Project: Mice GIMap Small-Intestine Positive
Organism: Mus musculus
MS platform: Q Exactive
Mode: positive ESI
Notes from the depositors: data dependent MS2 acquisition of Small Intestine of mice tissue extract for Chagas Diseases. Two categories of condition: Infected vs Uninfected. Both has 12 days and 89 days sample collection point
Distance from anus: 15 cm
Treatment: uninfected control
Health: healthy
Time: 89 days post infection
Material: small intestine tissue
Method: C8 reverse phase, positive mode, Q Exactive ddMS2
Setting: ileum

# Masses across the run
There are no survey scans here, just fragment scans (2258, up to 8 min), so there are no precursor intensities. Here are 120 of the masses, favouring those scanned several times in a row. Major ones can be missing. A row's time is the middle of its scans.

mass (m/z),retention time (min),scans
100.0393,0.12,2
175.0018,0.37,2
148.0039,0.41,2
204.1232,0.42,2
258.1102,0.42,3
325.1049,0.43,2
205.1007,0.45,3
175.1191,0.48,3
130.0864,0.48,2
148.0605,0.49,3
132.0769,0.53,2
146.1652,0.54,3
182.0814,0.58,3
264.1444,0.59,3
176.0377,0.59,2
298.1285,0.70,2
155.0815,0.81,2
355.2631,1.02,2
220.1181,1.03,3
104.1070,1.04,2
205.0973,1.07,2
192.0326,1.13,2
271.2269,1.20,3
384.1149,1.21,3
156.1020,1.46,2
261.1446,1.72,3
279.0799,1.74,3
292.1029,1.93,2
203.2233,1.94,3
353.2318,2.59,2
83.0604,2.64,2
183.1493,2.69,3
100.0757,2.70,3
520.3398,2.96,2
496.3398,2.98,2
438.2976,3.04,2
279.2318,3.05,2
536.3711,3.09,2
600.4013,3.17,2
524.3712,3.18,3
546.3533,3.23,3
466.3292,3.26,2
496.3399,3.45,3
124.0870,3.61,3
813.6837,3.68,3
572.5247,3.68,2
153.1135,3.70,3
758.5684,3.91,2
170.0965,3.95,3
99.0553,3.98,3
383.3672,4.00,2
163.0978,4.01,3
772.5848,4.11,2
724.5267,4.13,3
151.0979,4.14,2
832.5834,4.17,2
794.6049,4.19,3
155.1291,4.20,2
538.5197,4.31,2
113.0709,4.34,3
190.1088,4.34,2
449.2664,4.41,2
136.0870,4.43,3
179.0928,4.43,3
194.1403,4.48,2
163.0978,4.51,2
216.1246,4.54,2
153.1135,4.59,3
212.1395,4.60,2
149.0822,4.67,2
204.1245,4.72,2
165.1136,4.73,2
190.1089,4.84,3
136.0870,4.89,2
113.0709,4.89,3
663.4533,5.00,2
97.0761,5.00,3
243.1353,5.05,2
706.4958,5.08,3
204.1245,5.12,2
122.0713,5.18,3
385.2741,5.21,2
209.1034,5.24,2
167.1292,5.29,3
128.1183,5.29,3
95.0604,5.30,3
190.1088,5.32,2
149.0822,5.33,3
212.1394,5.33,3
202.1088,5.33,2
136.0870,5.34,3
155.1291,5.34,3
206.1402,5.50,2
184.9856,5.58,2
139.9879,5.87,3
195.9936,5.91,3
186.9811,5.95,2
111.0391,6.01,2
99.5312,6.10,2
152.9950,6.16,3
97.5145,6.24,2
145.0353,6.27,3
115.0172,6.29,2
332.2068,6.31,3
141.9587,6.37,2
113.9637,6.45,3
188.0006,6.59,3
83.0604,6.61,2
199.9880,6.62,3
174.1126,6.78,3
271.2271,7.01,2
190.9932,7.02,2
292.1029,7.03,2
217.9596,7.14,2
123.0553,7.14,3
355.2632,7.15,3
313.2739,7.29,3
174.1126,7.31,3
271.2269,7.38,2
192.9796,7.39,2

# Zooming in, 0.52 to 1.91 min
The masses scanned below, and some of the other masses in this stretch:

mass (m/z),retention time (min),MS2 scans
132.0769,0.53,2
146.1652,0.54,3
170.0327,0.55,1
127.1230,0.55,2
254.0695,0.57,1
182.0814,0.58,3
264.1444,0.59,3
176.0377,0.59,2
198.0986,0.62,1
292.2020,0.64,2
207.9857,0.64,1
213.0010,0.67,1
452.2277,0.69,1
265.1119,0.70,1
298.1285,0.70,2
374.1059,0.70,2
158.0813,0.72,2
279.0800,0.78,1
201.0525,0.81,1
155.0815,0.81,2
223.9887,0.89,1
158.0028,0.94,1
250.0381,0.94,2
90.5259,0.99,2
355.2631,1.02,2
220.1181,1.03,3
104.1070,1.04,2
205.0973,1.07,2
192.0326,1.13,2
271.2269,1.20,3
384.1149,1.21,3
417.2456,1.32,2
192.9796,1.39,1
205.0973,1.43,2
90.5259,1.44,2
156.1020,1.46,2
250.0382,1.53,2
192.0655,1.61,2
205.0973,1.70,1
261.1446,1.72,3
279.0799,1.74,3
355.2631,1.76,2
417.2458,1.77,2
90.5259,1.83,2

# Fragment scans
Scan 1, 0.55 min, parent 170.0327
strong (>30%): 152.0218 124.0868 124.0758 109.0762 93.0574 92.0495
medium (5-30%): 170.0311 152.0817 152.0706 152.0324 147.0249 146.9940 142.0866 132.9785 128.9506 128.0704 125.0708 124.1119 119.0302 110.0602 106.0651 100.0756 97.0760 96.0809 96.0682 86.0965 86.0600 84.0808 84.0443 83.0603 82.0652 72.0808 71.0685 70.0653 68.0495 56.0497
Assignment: Composition C4H9KN3O2+; not identified further. This ion alone may not settle the call.

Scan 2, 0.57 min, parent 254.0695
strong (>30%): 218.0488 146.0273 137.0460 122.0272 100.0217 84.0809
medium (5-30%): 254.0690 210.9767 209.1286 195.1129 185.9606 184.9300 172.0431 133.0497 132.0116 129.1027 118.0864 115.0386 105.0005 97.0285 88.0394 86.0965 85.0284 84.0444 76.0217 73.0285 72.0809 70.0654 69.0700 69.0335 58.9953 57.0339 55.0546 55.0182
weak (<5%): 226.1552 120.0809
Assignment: Neutral losses: 2 H2O to 218.0488, C5H8O4 to 122.0272. Low-mass fragments fit 137.0460 C5H5N4O+, 133.0497 C5H9O4+, 118.0864 C5H12NO2+, 115.0386 C5H7O3+, 97.0285 C5H5O2+, 88.0394 C3H6NO2+, 86.0965 C5H12N+, 85.0284 C4H5O2+, 84.0809 C5H10N+, 84.0444 C4H6NO+, 73.0285 C3H5O2+, 72.0809 C4H10N+, 70.0654 C4H8N+, 69.0700 C5H9+, 69.0335 C4H5O+, 57.0339 C3H5O+, 55.0546 C4H7+, 55.0182 C3H3O+. Often a marker: 86.0965 (leucine or isoleucine immonium), 84.0809 (lysine or pipecolate immonium), 70.0654 (proline immonium); isomers are possible.

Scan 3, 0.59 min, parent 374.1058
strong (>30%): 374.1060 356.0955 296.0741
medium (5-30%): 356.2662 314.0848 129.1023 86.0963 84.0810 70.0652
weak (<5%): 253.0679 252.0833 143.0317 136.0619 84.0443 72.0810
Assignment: Likely formula C13H21NO10 ([M+Na]+, ion C13H21NNaO10+). Confidence 0.94. Class: Organooxygen compounds.
Ranked candidates for C13H21NO10 [M+Na]+: N-Acetyl-9-O-acetylneuraminic acid, CC(=O)NC1C(O)CC(O)(C(=O)O)OC1C(O)C(O)COC(C)=O: 21%; CC(=O)NC1C(OC(C)=O)CC(O)(C(=O)O)OC1C(O)C(O)CO: 18%; 7-O-Acetyl-N-acetylneuraminic acid, CC(=O)NC1C(O)CC(O)(C(=O)O)OC1C(OC(C)=O)C(O)CO: 11%; CC(=O)N(C(C)=O)C1C(O)CC(O)(C(=O)O)OC1C(O)C(O)CO: 4%; not listed: 46%
Fragment ions: 70.0652 C4H8N+; 84.0443 C4H6NO+; 84.0810 C5H10N+; 86.0963 C5H12N+; 253.0679 C10H14NaO6+; 296.0741 C11H15NNaO7+ loss of C2H6O3; 314.0848 C11H17NNaO8+ loss of C2H4O2; 356.0955 C13H19NNaO9+ loss of H2O; 374.1060 precursor

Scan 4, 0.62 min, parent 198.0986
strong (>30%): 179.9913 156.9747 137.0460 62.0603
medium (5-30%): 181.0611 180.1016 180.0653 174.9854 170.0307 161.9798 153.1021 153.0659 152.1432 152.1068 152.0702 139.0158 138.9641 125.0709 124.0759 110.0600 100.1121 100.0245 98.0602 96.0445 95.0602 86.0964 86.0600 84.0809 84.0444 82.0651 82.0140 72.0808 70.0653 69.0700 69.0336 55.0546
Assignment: Low-mass fragments fit 153.1021 C8H13N2O+, 153.0659 C7H9N2O2+, 152.1068 C9H14NO+, 137.0460 C5H5N4O+, 125.0709 C6H9N2O+, 124.0759 C7H10NO+, 95.0602 C5H7N2+, 86.0964 C5H12N+, 82.0651 C5H8N+, 72.0808 C4H10N+, 70.0653 C4H8N+, 69.0700 C5H9+, 62.0603 C2H8NO+, 55.0546 C4H7+. Often a marker: 86.0964 (leucine or isoleucine immonium); isomers are possible.

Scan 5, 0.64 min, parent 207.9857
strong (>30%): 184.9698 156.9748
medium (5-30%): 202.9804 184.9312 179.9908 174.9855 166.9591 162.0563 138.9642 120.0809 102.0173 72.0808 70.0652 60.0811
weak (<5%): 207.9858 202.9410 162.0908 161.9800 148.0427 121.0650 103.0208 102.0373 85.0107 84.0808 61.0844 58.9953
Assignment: Neutral losses: CO to 179.9908.

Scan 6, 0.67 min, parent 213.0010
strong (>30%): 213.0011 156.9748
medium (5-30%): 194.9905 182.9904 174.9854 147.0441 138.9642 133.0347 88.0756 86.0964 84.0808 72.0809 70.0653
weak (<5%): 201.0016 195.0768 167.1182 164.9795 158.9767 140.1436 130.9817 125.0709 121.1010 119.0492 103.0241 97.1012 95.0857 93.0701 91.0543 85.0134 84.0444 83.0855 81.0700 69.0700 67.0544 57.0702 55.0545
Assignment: Neutral losses: H2O to 194.9905, CH2O to 182.9904, HPO3 to 133.0347.

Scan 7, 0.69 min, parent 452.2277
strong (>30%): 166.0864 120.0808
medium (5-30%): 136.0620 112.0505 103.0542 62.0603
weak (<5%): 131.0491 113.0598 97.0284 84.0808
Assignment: Low-mass fragments fit 136.0620 C5H6N5+, 120.0808 C8H10N+, 112.0505 C4H6N3O+, 103.0542 C8H7+, 62.0603 C2H8NO+. Often a marker: 120.0808 (phenylalanine immonium); isomers are possible.

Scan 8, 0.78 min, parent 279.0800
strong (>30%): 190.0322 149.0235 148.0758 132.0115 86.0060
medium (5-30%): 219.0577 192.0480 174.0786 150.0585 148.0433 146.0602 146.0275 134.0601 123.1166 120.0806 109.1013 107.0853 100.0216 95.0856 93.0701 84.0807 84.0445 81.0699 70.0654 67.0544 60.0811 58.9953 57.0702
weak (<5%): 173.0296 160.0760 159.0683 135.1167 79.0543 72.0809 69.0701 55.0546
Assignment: [M+H]+ of C13H14N2O3S, probably O=C(O)C1CSC(Cc2c[nH]c3ccc(O)cc23)N1. Confidence 0.71. Class: Carboxylic acids and derivatives.
Ranked candidates for C13H14N2O3S [M+H]+: O=C(O)C1CSC(Cc2c[nH]c3ccc(O)cc23)N1: 71%; not listed: 29%
Fragment ions: 55.0546 C4H7+; 57.0702 C4H9+; 58.9953 C2H3S+; 60.0811 C3H10N+; 67.0544 C5H7+; 70.0654 C4H8N+; 72.0809 C4H10N+; 79.0543 C6H7+; 81.0699 C6H9+; 84.0445 C4H6NO+; 84.0807 C5H10N+; 86.0060 C3H4NS+; 93.0701 C7H9+; 95.0856 C7H11+; 100.0216 C4H6NS+; 107.0853 C8H11+; 120.0806 C8H10N+; 132.0115 C4H6NO2S+ (*C1NC(C(=O)O)CS1); 134.0601 C8H8NO+ (*c1c[nH]c2ccc(O)cc12); 135.1167 C10H15+; 146.0275 C5H8NO2S+ (*CC1NC(C(=O)O)CS1); 146.0602 C9H8NO+ (*Cc1c[nH]c2ccc(O)cc12); 148.0433 C5H10NO2S+ (*CC1NC(C(=O)O)CS1); 148.0758 C9H10NO+ (*Cc1c[nH]c2ccc(O)cc12); 149.0235 C8H5O3+; 160.0760 C10H10NO+; 174.0786 C10H10N2O+•; 190.0322 C10H8NOS+ loss of C3H7NO2; 192.0480 C10H10NOS+ loss of C3H5NO2

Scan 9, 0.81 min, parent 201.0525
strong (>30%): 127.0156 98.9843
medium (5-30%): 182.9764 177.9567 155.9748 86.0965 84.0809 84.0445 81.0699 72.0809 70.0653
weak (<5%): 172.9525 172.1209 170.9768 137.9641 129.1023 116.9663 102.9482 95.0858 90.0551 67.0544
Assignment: Low-mass fragments fit 84.0809 C5H10N+, 84.0445 C4H6NO+, 81.0699 C6H9+, 72.0809 C4H10N+, 70.0653 C4H8N+. Often a marker: 70.0653 (proline immonium); isomers are possible.

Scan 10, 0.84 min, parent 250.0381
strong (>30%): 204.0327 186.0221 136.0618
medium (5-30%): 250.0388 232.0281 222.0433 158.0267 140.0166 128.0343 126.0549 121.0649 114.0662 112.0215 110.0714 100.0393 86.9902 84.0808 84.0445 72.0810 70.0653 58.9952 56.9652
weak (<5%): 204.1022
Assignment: Tentative composition C8H12NO6S+. Confidence 0.69. Class: Carboxylic acids and derivatives.
Ranked candidates for C8H11NO6S [M+H]+: 2-(2-carboxyethyl)-1,3-thiazolidine-2,4-dicarboxylic acid, O=C(O)CCC1(C(=O)O)NC(C(=O)O)CS1: 39%; O=C(O)CCC(=NC(CS)C(=O)O)C(=O)O (in silico): 4%; not listed: 57%
Fragment ions: 58.9952 C2H3S+; 70.0653 C4H8N+; 72.0810 C4H10N+; 84.0445 C4H6NO+; 84.0808 C5H10N+; 86.9902 C3H3OS+; 100.0393 C4H6NO2+; 112.0215 C5H6NS+; 121.0649 C8H9O+; 126.0549 C6H8NO2+; 128.0343 C5H6NO3+; 140.0166 C6H6NOS+; 158.0267 C6H8NO2S+ loss of C2H4O4; 186.0221 C7H8NO3S+ loss of CH2O2 + H2O; 204.0327 C7H10NO4S+ loss of CH2O2; 222.0433 C7H12NO5S+ loss of CO; 232.0281 C8H10NO5S+ loss of H2O; 250.0388 precursor

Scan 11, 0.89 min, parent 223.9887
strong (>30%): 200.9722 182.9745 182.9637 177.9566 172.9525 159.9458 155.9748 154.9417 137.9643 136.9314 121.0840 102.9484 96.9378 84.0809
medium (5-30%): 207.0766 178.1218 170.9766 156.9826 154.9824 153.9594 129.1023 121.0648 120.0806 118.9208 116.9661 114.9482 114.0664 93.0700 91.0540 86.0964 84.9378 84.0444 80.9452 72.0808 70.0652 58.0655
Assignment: Reads as inorganic or metal-containing ion. Confidence 0.65.

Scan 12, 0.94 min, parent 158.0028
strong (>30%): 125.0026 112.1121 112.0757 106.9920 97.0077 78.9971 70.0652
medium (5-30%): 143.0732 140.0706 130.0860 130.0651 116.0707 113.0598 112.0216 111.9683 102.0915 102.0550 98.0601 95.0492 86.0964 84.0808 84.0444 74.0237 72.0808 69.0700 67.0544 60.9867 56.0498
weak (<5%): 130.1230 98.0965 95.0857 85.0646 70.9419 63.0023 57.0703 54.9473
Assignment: Unknown.

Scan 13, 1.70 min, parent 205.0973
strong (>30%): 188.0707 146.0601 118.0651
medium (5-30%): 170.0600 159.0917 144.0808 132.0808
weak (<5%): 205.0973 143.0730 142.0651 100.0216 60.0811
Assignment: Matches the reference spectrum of Tryptophan. Formula C11H12N2O2, ion [M+H]+, structure C(=O)(O)C(N)Cc1c[nH]c2ccccc12. (Organoheterocyclic compounds > Indoles and derivatives).
Fragment ions: 118.0651 C8H8N+ (*c1c[nH]c2ccccc12); 132.0808 C9H10N+ (*Cc1c[nH]c2ccccc12); 142.0651 C10H8N+ loss of CH5NO2; 144.0808 C10H10N+ loss of CH3NO2; 146.0601 C9H8NO+ loss of C2H5NO; 159.0917 C10H11N2+ tryptophan immonium; 170.0600 C11H8NO+ loss of H2O + NH3; 188.0707 C11H10NO2+ loss of NH3; 205.0973 precursor

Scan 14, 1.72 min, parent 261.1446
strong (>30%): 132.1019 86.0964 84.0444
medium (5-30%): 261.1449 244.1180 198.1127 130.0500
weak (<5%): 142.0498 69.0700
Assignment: Neutral formula C11H20N2O5 ([M+H]+); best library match gamma-Glutamylleucine, SMILES CC(C)CC(N=C(O)CCC(N)C(=O)O)C(=O)O. A positional isomer or stereoisomer could give the same spectrum. Compound class: Organic acids and derivatives / Carboxylic acids and derivatives.
Fragment ions: 84.0444 C4H6NO+; 86.0964 C5H12N+; 130.0500 C5H8NO3+; 132.1019 C6H14NO2+; 142.0498 C6H8NO3+; 198.1127 C10H16NO3+ loss of CH5NO2; 244.1180 C11H18NO5+ loss of NH3; 261.1449 precursor

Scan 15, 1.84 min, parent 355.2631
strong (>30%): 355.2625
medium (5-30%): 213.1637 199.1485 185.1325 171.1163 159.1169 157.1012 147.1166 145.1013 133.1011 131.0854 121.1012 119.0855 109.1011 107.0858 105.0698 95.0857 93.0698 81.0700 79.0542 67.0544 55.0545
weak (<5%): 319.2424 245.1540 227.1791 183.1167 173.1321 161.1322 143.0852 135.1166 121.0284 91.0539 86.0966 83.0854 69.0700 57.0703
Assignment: The ion is best explained as C24H35O2+.
Fragment ions: 55.0545 C4H7+; 57.0703 C4H9+; 67.0544 C5H7+; 69.0700 C5H9+; 79.0542 C6H7+; 81.0700 C6H9+; 83.0854 C6H11+; 91.0539 C7H7+; 93.0698 C7H9+; 95.0857 C7H11+; 105.0698 C8H9+; 107.0858 C8H11+; 109.1011 C8H13+; 119.0855 C9H11+; 121.0284 C7H5O2+; 121.1012 C9H13+; 131.0854 C10H11+; 133.1011 C10H13+; 135.1166 C10H15+; 143.0852 C11H11+; 145.1013 C11H13+; 147.1166 C11H15+; 157.1012 C12H13+; 159.1169 C12H15+; 161.1322 C12H17+; 171.1163 C13H15+; 173.1321 C13H17+; 183.1167 C14H15+; 185.1325 C14H17+; 199.1485 C15H19+; 213.1637 C16H21+; 227.1791 C17H23+; 245.1540 C16H21O2+; 319.2424 C24H31+ loss of 2 H2O; 355.2625 precursor

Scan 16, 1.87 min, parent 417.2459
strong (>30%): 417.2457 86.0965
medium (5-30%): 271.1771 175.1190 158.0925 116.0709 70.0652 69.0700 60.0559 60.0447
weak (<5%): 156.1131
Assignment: Likely formula C17H32N6O6 ([M+H]+, ion C17H33N6O6+). Confidence 1.00. Class: Polypeptides.
Fragment ions: 60.0447 C2H6NO+; 69.0700 C5H9+; 70.0652 C4H8N+; 86.0965 C5H12N+; 116.0709 C5H10NO2+; 156.1131 C7H14N3O+; 158.0925 C6H12N3O2+; 175.1190 C6H15N4O2+; 271.1771 C12H23N4O3+; 417.2457 precursor

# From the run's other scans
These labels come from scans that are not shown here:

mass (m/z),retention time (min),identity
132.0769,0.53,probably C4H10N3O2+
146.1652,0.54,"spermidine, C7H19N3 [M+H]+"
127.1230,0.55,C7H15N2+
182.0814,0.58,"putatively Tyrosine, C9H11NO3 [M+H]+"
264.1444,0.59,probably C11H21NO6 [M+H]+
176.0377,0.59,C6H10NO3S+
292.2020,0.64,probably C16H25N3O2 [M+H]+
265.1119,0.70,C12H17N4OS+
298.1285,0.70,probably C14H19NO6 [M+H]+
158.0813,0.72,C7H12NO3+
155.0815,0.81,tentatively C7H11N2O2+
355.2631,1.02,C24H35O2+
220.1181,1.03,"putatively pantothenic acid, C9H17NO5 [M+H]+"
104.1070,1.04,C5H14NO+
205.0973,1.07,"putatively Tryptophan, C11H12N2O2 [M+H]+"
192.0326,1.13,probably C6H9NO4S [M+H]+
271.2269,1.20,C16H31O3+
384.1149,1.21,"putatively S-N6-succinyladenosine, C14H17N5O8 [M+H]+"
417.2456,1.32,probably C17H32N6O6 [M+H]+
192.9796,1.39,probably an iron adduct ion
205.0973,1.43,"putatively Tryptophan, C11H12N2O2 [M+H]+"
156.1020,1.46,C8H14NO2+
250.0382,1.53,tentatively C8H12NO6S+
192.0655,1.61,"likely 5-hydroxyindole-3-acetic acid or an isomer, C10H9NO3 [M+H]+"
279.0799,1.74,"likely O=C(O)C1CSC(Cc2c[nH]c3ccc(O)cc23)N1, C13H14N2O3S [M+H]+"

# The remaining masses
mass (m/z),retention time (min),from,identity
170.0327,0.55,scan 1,probably C4H9KN3O2+
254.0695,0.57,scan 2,unassigned
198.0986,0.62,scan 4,unassigned
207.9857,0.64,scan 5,unassigned
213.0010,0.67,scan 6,unassigned
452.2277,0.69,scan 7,unassigned
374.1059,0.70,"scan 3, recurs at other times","probably C13H21NO10 [M+Na]+ (perhaps background, or a peak's tail)"
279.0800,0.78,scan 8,"likely O=C(O)C1CSC(Cc2c[nH]c3ccc(O)cc23)N1, C13H14N2O3S [M+H]+"
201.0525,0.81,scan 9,unassigned
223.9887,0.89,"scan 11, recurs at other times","probably an inorganic or metal-containing ion (perhaps background, or a peak's tail)"
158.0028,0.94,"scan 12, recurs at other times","unassigned (perhaps background, or a peak's tail)"
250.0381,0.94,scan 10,tentatively C8H12NO6S+
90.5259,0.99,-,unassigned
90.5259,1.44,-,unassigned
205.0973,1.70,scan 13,"putatively Tryptophan, C11H12N2O2 [M+H]+"
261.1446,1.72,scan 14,"putatively gamma-Glutamylleucine or an isomer, C11H20N2O5 [M+H]+"
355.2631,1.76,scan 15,C24H35O2+
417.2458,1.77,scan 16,probably C17H32N6O6 [M+H]+
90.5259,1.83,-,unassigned